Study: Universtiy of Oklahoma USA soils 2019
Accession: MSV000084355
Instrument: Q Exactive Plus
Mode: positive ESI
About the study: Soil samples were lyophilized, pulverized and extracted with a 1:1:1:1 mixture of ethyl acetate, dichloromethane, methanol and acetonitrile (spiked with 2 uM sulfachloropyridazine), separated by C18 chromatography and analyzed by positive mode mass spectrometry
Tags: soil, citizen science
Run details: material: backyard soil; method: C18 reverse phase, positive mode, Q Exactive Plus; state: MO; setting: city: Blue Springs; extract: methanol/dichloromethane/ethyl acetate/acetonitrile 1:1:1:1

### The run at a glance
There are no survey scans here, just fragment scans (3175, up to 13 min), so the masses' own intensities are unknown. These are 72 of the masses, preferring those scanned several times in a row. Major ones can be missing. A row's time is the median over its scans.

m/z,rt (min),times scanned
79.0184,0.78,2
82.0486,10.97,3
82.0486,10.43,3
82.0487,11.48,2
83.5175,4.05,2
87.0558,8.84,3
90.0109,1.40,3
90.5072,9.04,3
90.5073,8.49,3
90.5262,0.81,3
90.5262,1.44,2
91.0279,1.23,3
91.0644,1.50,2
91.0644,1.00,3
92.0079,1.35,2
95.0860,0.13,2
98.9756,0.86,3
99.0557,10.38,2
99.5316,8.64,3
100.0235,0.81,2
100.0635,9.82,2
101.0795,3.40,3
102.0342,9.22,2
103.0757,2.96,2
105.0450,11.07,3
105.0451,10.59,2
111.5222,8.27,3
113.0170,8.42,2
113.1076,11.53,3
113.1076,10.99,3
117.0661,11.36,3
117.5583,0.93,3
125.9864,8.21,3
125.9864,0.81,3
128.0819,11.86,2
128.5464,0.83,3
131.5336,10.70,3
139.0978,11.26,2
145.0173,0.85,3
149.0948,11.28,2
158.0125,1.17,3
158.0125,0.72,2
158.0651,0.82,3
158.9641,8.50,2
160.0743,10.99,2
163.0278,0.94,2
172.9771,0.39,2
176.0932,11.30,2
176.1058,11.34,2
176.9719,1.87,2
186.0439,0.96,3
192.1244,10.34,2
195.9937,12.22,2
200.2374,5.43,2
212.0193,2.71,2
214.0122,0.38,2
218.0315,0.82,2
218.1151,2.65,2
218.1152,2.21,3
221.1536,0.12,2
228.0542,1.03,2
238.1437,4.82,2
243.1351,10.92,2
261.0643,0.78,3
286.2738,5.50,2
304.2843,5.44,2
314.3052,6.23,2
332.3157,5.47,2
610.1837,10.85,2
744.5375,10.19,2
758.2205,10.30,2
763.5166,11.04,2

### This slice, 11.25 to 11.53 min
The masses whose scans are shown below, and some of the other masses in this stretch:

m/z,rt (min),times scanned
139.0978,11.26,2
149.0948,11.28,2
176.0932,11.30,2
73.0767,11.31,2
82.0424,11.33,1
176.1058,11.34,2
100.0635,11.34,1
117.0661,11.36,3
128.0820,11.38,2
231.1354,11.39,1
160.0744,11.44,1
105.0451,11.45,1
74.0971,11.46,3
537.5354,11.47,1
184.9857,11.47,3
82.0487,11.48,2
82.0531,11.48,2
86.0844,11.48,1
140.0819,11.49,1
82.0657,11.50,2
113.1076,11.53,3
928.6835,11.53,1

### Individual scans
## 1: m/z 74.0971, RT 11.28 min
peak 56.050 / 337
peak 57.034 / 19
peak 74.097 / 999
Ion formula probably C4H12N+.

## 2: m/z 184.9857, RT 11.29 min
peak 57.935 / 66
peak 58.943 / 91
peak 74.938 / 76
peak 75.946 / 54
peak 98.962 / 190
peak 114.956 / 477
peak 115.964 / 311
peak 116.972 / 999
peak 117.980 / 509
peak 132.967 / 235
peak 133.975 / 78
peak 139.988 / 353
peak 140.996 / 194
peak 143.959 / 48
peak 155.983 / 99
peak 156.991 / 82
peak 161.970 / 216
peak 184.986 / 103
Reads as inorganic or metal-containing ion. Estimated probability 0.80.

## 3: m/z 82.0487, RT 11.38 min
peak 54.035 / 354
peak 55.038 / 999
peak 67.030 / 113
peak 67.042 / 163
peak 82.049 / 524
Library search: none. Formula: undetermined. Mass differences fit HCN to 55.038.

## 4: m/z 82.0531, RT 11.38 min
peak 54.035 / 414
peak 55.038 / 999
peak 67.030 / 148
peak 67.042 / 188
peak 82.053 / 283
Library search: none. Formula: undetermined. Small ions: 67.030 C3H3N2+, 54.035 C3H4N+.

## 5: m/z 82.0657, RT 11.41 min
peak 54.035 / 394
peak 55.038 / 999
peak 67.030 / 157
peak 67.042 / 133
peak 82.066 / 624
C5H8N+; most likely C5H7N as [M+H]+. No structure assigned.

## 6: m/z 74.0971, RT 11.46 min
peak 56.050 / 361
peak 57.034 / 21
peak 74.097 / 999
Ion formula probably C4H12N+.

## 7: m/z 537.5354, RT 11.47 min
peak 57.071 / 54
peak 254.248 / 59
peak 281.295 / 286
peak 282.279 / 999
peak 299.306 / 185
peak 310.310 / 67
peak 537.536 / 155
[M+H]+ of C34H68N2O2; a weak lead is N-[2-(hexadecanoylamino)ethyl]hexadecanamide, CCCCCCCCCCCCCCCC(=O)NCCNC(=O)CCCCCCCCCCCCCCC or something close to it. Estimated probability 0.57.
Peak formulas, by exact mass: 57.071 C4H9+; 254.248 C16H32NO+; 281.295 C18H37N2+; 282.279 C18H36NO+; 299.306 C18H39N2O+; 310.310 C20H40NO+; 537.536 C34H69N2O2+ (precursor)

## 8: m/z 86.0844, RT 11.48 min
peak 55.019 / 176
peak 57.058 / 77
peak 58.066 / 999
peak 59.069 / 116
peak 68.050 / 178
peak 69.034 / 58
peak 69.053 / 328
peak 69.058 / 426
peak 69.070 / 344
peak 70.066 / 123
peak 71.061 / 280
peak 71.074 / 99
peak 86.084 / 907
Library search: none. Formula: undetermined. Mass differences fit NH3 to 69.058. Small ions: 71.061 C3H7N2+, 70.066 C4H8N+, 58.066 C3H8N+.

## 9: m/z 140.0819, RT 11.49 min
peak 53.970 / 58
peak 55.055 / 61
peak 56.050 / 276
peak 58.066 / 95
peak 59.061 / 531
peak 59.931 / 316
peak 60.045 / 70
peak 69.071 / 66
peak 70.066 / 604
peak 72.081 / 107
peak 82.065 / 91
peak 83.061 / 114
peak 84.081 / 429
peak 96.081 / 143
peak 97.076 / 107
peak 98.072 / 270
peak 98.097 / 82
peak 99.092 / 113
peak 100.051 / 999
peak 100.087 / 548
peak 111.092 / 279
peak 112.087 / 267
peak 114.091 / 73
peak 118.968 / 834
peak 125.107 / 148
Ion formula probably C6H10N3O+. Estimated probability 0.81.
Peak formulas, by exact mass: 55.055 C4H7+ (loss of C2H3N3O); 56.050 C3H6N+ (loss of C3H4N2O); 58.066 C3H8N+ (loss of C3H2N2O); 59.061 C2H7N2+ (loss of C4H3NO); 60.045 C2H6NO+ (loss of C4H4N2); 69.071 C5H9+ (loss of CHN3O); 70.066 C4H8N+ (loss of C2H2N2O); 72.081 C4H10N+ (loss of C2N2O); 82.065 C5H8N+ (loss of CH2N2O); 83.061 C4H7N2+ (loss of C2H3NO); 84.081 C5H10N+ (loss of CN2O); 97.076 C5H9N2+ (loss of HNCO); 98.072 C4H8N3+ (loss of C2H2O); 100.051 C3H6N3O+ (loss of C3H4); 112.087 C5H10N3+ (loss of CO)

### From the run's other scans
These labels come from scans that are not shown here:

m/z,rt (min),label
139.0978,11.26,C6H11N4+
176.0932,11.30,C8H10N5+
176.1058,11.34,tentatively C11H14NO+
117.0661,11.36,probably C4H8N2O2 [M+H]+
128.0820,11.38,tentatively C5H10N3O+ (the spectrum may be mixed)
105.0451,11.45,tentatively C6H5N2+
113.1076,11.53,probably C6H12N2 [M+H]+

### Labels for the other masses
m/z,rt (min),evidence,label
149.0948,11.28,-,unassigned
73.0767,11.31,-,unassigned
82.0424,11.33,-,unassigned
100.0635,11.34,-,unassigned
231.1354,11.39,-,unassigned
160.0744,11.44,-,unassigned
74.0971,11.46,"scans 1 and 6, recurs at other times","tentatively C4H12N+ (perhaps background, or a peak's tail)"
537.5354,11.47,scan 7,"tentatively N-[2-(hexadecanoylamino)ethyl]hexadecanamide or an isomer, C34H68N2O2 [M+H]+, usually a lab contaminant"
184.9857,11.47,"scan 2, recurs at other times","probably an inorganic or metal-containing ion (perhaps background, or a peak's tail)"
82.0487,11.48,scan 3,unassigned
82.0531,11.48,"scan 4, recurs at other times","unassigned (perhaps background, or a peak's tail)"
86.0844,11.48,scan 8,unassigned
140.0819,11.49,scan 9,tentatively C6H10N3O+
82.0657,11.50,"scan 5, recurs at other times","probably C5H7N [M+H]+ (perhaps background, or a peak's tail)"
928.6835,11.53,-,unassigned